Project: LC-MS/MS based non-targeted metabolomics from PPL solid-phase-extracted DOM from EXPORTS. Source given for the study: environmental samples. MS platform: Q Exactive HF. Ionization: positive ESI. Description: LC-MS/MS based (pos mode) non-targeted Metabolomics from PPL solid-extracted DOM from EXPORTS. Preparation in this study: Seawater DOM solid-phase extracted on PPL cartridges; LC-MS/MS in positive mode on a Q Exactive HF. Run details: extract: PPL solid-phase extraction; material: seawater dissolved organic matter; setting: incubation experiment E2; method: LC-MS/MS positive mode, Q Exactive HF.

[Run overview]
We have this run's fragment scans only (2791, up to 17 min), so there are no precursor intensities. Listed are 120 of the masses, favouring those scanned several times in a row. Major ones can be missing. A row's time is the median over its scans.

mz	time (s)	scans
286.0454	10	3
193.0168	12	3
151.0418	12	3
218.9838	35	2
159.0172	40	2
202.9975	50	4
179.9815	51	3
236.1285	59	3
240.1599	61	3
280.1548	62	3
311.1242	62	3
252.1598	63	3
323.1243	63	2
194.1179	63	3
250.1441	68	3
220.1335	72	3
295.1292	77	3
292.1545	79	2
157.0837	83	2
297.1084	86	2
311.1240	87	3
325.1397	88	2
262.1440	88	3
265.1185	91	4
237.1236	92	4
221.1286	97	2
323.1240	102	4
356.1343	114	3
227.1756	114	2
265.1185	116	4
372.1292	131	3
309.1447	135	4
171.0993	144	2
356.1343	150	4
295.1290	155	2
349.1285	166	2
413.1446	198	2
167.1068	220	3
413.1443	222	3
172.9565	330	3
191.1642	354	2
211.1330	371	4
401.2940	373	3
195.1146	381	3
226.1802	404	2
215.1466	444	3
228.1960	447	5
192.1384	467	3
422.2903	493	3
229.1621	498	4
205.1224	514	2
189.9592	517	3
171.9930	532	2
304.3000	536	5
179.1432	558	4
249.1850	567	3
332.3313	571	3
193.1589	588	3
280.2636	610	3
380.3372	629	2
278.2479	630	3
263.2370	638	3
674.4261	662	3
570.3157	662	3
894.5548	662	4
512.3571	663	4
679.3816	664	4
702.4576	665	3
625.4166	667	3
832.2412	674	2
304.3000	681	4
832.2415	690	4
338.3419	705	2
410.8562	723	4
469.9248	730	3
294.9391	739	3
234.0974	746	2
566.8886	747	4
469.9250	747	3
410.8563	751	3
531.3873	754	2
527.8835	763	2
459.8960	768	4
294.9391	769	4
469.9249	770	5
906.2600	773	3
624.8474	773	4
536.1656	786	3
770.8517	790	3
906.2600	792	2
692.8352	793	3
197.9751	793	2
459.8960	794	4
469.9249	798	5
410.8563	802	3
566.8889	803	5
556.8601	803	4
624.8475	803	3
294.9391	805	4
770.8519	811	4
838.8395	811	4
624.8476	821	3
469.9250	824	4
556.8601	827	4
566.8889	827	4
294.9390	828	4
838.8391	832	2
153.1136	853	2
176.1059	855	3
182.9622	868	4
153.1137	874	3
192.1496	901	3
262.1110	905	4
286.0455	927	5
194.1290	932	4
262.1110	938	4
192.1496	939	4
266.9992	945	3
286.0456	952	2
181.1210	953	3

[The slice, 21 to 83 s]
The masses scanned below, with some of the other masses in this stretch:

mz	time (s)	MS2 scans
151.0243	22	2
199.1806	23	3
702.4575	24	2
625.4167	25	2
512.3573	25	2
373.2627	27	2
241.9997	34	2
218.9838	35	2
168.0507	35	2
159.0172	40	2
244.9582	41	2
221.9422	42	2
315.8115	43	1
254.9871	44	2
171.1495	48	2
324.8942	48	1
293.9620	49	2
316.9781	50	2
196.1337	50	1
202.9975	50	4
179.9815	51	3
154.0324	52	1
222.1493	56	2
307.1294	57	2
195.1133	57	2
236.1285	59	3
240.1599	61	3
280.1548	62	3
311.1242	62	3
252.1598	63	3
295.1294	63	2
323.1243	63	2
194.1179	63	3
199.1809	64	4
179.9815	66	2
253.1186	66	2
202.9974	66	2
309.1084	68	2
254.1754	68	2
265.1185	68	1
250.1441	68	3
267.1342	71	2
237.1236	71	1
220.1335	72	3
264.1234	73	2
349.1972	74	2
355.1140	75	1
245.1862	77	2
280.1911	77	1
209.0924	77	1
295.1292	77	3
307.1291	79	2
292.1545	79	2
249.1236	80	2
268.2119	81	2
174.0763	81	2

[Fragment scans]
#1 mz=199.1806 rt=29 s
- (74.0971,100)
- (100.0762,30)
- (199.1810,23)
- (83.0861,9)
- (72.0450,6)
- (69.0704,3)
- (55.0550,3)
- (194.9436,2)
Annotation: Likely formula C11H22N2O ([M+H]+, ion C11H23N2O+). Confidence 0.96.
Chance of each structure for C11H22N2O [M+H]+:
- 0.20 3-cyclohexyl-1,1-diethylurea, CCN(CC)C(=O)NC1CCCCC1
- 0.80 something else
Peaks:
- 72.0450 = C3H6NO+
- 74.0971 = C4H12N+
- 83.0861 = C6H11+
- 100.0762 = C5H10NO+ loss of C6H13N
- 199.1810 = precursor

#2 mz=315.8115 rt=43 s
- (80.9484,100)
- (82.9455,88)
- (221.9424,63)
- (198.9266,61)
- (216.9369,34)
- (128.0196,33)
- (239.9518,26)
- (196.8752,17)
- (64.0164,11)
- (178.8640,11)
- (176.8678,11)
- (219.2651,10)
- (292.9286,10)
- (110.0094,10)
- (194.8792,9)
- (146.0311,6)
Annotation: Likely inorganic or metal-containing ion. Confidence 0.80.

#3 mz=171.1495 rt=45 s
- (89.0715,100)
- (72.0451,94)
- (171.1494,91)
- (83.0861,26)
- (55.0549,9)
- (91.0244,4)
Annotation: Likely formula C9H18N2O ([M+H]+, ion C9H19N2O+). Confidence 0.90.
Chance of each structure for C9H18N2O [M+H]+:
- 0.14 3-Cyclohexyl-1,1-dimethylurea, CN(C)C(=O)NC1CCCCC1
- 0.86 something else
Peaks:
- 55.0549 = C4H7+
- 72.0451 = C3H6NO+ loss of C6H13N
- 83.0861 = C6H11+ loss of C3H8N2O
- 89.0715 = C3H9N2O+ loss of C6H10
- 171.1494 = precursor

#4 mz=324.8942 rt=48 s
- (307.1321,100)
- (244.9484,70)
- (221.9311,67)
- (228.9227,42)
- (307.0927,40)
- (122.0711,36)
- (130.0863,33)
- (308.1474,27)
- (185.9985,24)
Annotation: Likely inorganic or metal-containing ion. A better scan would help confirm this. Confidence 0.78.

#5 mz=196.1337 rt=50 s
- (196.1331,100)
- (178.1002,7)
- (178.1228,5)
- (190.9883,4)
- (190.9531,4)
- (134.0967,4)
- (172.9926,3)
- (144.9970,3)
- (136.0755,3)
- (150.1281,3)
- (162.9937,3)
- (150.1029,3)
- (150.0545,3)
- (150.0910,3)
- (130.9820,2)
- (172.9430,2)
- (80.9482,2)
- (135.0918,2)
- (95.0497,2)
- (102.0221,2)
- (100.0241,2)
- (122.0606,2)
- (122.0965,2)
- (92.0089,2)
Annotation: Composition C11H18NO2+; not identified further.

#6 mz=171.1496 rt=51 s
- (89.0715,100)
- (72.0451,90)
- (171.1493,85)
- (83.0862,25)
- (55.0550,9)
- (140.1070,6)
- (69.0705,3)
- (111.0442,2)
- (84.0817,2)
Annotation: Likely formula C9H18N2O ([M+H]+, ion C9H19N2O+). Confidence 0.91.
Chance of each structure for C9H18N2O [M+H]+:
- 0.14 3-Cyclohexyl-1,1-dimethylurea, CN(C)C(=O)NC1CCCCC1
- 0.86 something else
Peaks:
- 55.0550 = C4H7+
- 72.0451 = C3H6NO+ loss of C6H13N
- 83.0862 = C6H11+ loss of C3H8N2O
- 89.0715 = C3H9N2O+ loss of C6H10
- 140.1070 = C8H14NO+ loss of CH5N
- 171.1493 = precursor

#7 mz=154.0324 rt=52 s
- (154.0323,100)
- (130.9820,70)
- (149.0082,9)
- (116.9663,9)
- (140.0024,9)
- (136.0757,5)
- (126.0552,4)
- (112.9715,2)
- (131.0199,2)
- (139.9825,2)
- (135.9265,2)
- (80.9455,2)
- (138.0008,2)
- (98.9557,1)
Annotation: No annotation.

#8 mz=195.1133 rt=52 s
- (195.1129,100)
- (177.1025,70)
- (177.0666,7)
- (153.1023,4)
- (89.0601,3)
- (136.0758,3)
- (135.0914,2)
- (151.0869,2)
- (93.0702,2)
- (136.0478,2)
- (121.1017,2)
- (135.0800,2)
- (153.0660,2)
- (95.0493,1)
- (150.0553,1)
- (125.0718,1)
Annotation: Composition C10H15N2O2+; not identified further. Confidence 1.00.
Chance of each structure for C10H14N2O2 [M+H]+:
- 0.11 Laccarin, CC(O)=C1C(O)=NC2C1=NCCC2C
- 0.89 something else
Peaks:
- 136.0758 = C8H10NO+ loss of C2H5NO
- 153.1023 = C8H13N2O+ loss of C2H2O
- 177.1025 = C10H13N2O+ loss of H2O
- 195.1129 = precursor

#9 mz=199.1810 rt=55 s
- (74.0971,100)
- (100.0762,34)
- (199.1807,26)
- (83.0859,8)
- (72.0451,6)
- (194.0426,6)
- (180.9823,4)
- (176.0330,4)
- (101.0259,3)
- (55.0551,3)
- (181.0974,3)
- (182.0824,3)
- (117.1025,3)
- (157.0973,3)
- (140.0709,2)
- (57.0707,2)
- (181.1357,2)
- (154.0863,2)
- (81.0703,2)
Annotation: Likely formula C11H22N2O ([M+H]+, ion C11H23N2O+). Confidence 0.94.
Chance of each structure for C11H22N2O [M+H]+:
- 0.20 3-cyclohexyl-1,1-diethylurea, CCN(CC)C(=O)NC1CCCCC1
- 0.80 something else
Peaks:
- 72.0451 = C3H6NO+
- 74.0971 = C4H12N+
- 83.0859 = C6H11+
- 100.0762 = C5H10NO+ loss of C6H13N
- 199.1807 = precursor

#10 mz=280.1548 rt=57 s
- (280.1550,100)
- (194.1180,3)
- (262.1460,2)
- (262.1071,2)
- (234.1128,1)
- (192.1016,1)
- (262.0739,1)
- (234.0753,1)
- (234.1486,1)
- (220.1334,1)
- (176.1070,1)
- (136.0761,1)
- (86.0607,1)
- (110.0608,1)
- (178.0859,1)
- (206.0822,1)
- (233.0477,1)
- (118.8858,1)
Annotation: Composition C15H22NO4+; not identified further. Confidence 0.98.
Peaks:
- 86.0607 = C4H8NO+
- 110.0608 = C6H8NO+
- 136.0761 = C8H10NO+
- 176.1070 = C11H14NO+
- 178.0859 = C10H12NO2+
- 192.1016 = C11H14NO2+ loss of C4H8O2
- 194.1180 = C11H16NO2+ loss of C4H6O2
- 206.0822 = C11H12NO3+ loss of C4H10O
- 220.1334 = C13H18NO2+ loss of C2H4O2
- 234.1128 = C13H16NO3+ loss of C2H6O
- 234.1486 = C14H20NO2+ loss of CH2O2
- 280.1550 = precursor

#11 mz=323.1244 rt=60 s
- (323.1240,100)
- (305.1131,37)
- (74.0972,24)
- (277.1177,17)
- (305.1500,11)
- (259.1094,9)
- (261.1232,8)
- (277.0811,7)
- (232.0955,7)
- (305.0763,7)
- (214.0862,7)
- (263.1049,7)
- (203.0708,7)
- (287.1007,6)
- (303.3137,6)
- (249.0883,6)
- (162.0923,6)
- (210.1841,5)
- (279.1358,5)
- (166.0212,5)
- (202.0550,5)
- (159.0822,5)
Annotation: Composition C15H19N2O6+; not identified further.

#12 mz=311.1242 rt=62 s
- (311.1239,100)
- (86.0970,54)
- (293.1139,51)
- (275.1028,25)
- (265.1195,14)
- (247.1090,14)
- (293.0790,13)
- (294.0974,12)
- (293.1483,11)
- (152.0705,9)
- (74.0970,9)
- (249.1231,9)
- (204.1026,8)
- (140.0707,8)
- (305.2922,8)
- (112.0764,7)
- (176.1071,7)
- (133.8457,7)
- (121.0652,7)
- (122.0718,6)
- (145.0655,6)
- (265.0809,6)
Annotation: Likely formula C14H18N2O6 ([M+H]+, ion C14H19N2O6+). Confidence 0.83. Class: Carboxylic acids and derivatives.
Peaks:
- 74.0970 = C4H12N+
- 86.0970 = C5H12N+
- 112.0764 = C6H10NO+
- 121.0652 = C8H9O+
- 140.0707 = C7H10NO2+
- 145.0655 = C10H9O+
- 152.0705 = C8H10NO2+
- 176.1071 = C11H14NO+
- 204.1026 = C12H14NO2+
- 247.1090 = C13H15N2O3+ loss of CH2O2 + H2O
- 265.1195 = C13H17N2O4+ loss of CH2O2
- 275.1028 = C14H15N2O4+ loss of 2 H2O
- 293.1139 = C14H17N2O5+ loss of H2O
- 294.0974 = C14H16NO6+ loss of NH3
- 311.1239 = precursor

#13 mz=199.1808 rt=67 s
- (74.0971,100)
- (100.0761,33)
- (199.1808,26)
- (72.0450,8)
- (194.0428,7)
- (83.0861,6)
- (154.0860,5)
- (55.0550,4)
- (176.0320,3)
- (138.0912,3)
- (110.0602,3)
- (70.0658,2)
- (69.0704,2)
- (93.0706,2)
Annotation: Likely formula C11H22N2O ([M+H]+, ion C11H23N2O+). Confidence 0.94.
Chance of each structure for C11H22N2O [M+H]+:
- 0.20 3-cyclohexyl-1,1-diethylurea, CCN(CC)C(=O)NC1CCCCC1
- 0.80 something else
Peaks:
- 55.0550 = C4H7+
- 72.0450 = C3H6NO+
- 74.0971 = C4H12N+
- 83.0861 = C6H11+
- 100.0761 = C5H10NO+ loss of C6H13N
- 199.1808 = precursor

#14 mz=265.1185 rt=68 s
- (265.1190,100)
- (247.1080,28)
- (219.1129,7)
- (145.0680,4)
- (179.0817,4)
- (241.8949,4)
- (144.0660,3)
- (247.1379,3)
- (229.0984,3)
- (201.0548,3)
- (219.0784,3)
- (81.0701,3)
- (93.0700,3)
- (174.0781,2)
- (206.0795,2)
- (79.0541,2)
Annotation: Composition C13H17N2O4+; not identified further. Confidence 0.99.
Peaks:
- 79.0541 = C6H7+
- 81.0701 = C6H9+
- 93.0700 = C7H9+
- 144.0660 = C6H10NO3+
- 179.0817 = C9H11N2O2+ loss of C4H6O2
- 201.0548 = C12H9O3+
- 219.1129 = C12H15N2O2+ loss of CH2O2
- 229.0984 = C13H13N2O2+ loss of 2 H2O
- 247.1080 = C13H15N2O3+ loss of H2O
- 265.1190 = precursor

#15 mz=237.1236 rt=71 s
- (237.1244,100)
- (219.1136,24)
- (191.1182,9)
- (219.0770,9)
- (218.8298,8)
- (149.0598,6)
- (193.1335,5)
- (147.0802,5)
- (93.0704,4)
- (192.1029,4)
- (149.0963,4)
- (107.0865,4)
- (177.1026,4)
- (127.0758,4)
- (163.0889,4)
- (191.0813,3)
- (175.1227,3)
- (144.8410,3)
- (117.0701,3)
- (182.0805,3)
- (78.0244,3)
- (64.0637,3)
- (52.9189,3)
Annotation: Best structure, with high confidence: Cyclobarbital, CCC1(C2=CCCCC2)C(=O)NC(=O)NC1=O (C12H16N2O3, [M+H]+). Confidence 0.93.
Chance of each structure for C12H16N2O3 [M+H]+:
- 0.93 Cyclobarbital, CCC1(C2=CCCCC2)C(=O)NC(=O)NC1=O
- 0.07 something else
Peaks:
- 93.0704 = C7H9+
- 107.0865 = C8H11+
- 117.0701 = C9H9+
- 127.0758 = C7H11O2+
- 147.0802 = C10H11O+ loss of C2H6N2O2
- 149.0598 = C9H9O2+ loss of C3H8N2O
- 149.0963 = C10H13O+ loss of C2H4N2O2
- 175.1227 = C11H15N2+ loss of CH2O3
- 177.1026 = C10H13N2O+ loss of C2H4O2
- 191.0813 = C10H11N2O2+ loss of C2H6O
- 191.1182 = C11H15N2O+ loss of CH2O2
- 192.1029 = C11H14NO2+ loss of CH3NO
- 193.1335 = C11H17N2O+ loss of CO2
- 219.1136 = C12H15N2O2+ loss of H2O
- 237.1244 = precursor

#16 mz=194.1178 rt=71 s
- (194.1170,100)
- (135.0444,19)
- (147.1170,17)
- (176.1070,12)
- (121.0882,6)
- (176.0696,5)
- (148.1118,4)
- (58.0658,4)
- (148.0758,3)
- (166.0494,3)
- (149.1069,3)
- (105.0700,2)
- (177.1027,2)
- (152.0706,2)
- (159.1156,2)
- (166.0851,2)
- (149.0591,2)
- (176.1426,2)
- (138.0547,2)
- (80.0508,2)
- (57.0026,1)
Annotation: Composition C11H16NO2+; not identified further. Confidence 1.00.
Peaks:
- 58.0658 = C3H8N+
- 105.0700 = C8H9+ loss of C3H7NO2
- 121.0882 = C8H11N+•
- 135.0444 = C8H7O2+ loss of C3H9N
- 138.0547 = C7H8NO2+ loss of C4H8
- 148.0758 = C9H10NO+ loss of C2H6O
- 148.1118 = C10H14N+ loss of CH2O2
- 152.0706 = C8H10NO2+ loss of C3H6
- 176.1070 = C11H14NO+ loss of H2O
- 194.1170 = precursor

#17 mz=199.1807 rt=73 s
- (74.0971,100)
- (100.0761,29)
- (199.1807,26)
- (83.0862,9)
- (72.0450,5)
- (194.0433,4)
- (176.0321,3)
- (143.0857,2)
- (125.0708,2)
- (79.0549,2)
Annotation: Likely formula C11H22N2O ([M+H]+, ion C11H23N2O+). Confidence 0.95. Class: Organic carbonic acids and derivatives.
Chance of each structure for C11H22N2O [M+H]+:
- 0.20 3-cyclohexyl-1,1-diethylurea, CCN(CC)C(=O)NC1CCCCC1
- 0.80 something else
Peaks:
- 72.0450 = C3H6NO+
- 74.0971 = C4H12N+
- 83.0862 = C6H11+
- 100.0761 = C5H10NO+ loss of C6H13N
- 199.1807 = precursor

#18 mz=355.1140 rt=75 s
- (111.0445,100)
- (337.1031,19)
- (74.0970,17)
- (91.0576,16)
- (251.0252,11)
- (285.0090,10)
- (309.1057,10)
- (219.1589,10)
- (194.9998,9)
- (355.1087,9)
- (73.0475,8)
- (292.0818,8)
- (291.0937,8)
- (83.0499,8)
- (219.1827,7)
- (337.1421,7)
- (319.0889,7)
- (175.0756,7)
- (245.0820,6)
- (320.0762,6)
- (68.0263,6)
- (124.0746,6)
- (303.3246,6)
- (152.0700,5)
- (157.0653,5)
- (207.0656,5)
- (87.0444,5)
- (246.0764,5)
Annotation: Precursor loses H2O to 337.1031. Candidate ion formulas, none certain: C15H19N2O8+, score 0.83. Top candidate: [M+H]+ of C15H18N2O8. Assuming C15H19N2O8+: peaks explained: 337.1031 C15H17N2O7+, 292.0818 C14H14NO6+, 246.0764 C13H12NO4+, 245.0820 C14H13O4+, 207.0656 C11H11O4+, 175.0756 C11H11O2+, 157.0653 C11H9O+, 111.0445 C6H7O2+, 87.0444 C4H7O2+, 83.0499 C5H7O+, 74.0970 C4H12N+.

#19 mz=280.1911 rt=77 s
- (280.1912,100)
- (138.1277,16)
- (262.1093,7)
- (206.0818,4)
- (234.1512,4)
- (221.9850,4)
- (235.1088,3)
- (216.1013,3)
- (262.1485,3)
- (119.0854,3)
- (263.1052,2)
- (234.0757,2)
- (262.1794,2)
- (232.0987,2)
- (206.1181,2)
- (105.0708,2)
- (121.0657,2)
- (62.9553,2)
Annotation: Likely formula C16H25NO3 ([M+H]+, ion C16H26NO3+).

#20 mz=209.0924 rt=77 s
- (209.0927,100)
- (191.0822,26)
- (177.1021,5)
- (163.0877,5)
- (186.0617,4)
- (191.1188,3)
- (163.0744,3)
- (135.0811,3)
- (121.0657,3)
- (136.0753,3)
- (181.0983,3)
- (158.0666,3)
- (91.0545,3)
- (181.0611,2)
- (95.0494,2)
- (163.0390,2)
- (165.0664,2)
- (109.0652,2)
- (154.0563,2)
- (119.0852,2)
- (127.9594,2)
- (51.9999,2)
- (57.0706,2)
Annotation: Tentative composition C10H13N2O3+. Confidence 0.85.
Peaks:
- 57.0706 = C4H9+
- 91.0545 = C7H7+
- 95.0494 = C6H7O+
- 109.0652 = C7H9O+
- 119.0852 = C9H11+ loss of CH2N2O3
- 121.0657 = C8H9O+ loss of C2H4N2O2
- 135.0811 = C9H11O+ loss of CH2N2O2
- 136.0753 = C8H10NO+ loss of C2H3NO2
- 163.0390 = C9H7O3+ loss of CH6N2
- 163.0877 = C9H11N2O+ loss of CH2O2
- 165.0664 = C8H9N2O2+ loss of C2H4O
- 181.0611 = C8H9N2O3+ loss of C2H4
- 181.0983 = C9H13N2O2+ loss of CO
- 191.0822 = C10H11N2O2+ loss of H2O
- 209.0927 = precursor

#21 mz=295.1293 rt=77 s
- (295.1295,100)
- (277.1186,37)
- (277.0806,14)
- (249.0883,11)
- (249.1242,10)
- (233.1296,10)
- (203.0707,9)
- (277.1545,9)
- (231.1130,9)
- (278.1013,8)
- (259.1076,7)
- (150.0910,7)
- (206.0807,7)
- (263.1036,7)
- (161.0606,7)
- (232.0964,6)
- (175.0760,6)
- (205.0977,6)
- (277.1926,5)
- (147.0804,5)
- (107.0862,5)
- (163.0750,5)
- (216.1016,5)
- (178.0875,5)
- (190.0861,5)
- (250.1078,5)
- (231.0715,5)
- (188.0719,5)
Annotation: Composition C14H19N2O5+; not identified further. Confidence 0.99.
Chance of each structure for C14H18N2O5 [M+H]+:
- 0.15 NC(=O)CCC(NC(Cc1ccccc1)C(=O)O)C(=O)O
- 0.85 something else
Peaks:
- 107.0862 = C8H11+
- 147.0804 = C10H11O+
- 150.0910 = C9H12NO+
- 161.0606 = C10H9O2+
- 163.0750 = C10H11O2+
- 175.0760 = C11H11O2+
- 178.0875 = C10H12NO2+
- 188.0719 = C11H10NO2+
- 190.0861 = C11H12NO2+
- 203.0707 = C12H11O3+ loss of C2H8N2O2
- 205.0977 = C11H13N2O2+ loss of C3H6O3
- 216.1016 = C13H14NO2+ loss of CH5NO3
- 231.1130 = C13H15N2O2+ loss of CH2O2 + H2O
- 233.1296 = C13H17N2O2+ loss of CH2O3
- 249.0883 = C12H13N2O4+ loss of C2H6O
- 249.1242 = C13H17N2O3+ loss of CH2O2
- 250.1078 = C13H16NO4+ loss of CH3NO
- 259.1076 = C14H15N2O3+ loss of 2 H2O
- 263.1036 = C13H15N2O4+ loss of CH4O
- 277.1186 = C14H17N2O4+ loss of H2O
- 295.1295 = precursor

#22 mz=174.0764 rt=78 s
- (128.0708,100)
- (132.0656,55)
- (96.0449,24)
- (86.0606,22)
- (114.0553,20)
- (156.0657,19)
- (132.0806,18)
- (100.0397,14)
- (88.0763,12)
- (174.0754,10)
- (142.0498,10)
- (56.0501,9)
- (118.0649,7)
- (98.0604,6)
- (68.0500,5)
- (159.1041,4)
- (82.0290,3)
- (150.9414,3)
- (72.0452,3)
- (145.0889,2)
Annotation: Likely formula C7H11NO4 ([M+H]+, ion C7H12NO4+). Confidence 0.98.
Peaks:
- 56.0501 = C3H6N+
- 68.0500 = C4H6N+
- 86.0606 = C4H8NO+ loss of C3H4O3
- 88.0763 = C4H10NO+ loss of C3H2O3
- 96.0449 = C5H6NO+ loss of C2H6O3
- 98.0604 = C5H8NO+ loss of C2H4O3
- 100.0397 = C4H6NO2+ loss of C3H6O2
- 114.0553 = C5H8NO2+ loss of C2H4O2
- 128.0708 = C6H10NO2+ loss of CH2O2
- 132.0656 = C5H10NO3+ loss of C2H2O
- 142.0498 = C6H8NO3+ loss of CH4O
- 156.0657 = C7H10NO3+ loss of H2O
- 174.0754 = precursor

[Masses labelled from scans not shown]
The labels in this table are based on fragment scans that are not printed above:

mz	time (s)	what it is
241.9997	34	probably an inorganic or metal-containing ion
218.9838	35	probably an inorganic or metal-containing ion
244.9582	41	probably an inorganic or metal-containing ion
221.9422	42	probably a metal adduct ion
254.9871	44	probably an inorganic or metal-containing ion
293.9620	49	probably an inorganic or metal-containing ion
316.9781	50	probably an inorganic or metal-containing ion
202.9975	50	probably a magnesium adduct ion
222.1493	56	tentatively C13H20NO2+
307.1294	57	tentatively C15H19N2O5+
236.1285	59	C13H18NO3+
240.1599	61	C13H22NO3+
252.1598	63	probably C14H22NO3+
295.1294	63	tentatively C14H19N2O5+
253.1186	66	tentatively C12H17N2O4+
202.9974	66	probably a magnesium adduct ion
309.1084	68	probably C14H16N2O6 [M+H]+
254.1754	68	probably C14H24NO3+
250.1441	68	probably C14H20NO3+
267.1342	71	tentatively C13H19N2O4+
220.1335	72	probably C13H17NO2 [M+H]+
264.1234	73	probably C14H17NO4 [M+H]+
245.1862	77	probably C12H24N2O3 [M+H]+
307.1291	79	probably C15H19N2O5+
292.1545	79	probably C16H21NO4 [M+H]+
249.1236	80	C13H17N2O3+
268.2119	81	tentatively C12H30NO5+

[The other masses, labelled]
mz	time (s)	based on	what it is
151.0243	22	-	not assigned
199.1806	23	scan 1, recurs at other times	probably C11H22N2O [M+H]+ (perhaps background, or a peak's tail)
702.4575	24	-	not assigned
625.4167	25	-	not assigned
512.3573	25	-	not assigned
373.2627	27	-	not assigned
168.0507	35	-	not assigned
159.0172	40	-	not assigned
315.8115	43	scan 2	probably an inorganic or metal-containing ion
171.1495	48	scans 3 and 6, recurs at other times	probably C9H18N2O [M+H]+ (perhaps background, or a peak's tail)
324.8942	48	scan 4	probably an inorganic or metal-containing ion
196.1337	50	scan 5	probably C11H18NO2+
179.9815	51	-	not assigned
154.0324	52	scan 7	not assigned
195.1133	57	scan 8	C10H15N2O2+
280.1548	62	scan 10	C15H22NO4+
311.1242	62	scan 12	probably C14H18N2O6 [M+H]+
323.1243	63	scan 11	probably C15H19N2O6+
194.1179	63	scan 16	C11H16NO2+
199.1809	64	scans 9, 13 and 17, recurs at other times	probably C11H22N2O [M+H]+ (perhaps background, or a peak's tail)
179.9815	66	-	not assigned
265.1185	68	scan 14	C13H17N2O4+
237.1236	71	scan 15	Cyclobarbital, C12H16N2O3 [M+H]+
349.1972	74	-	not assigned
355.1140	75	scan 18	not assigned
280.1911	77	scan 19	probably C16H25NO3 [M+H]+
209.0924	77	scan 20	tentatively C10H13N2O3+
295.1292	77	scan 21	C14H19N2O5+
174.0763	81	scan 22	probably C7H11NO4 [M+H]+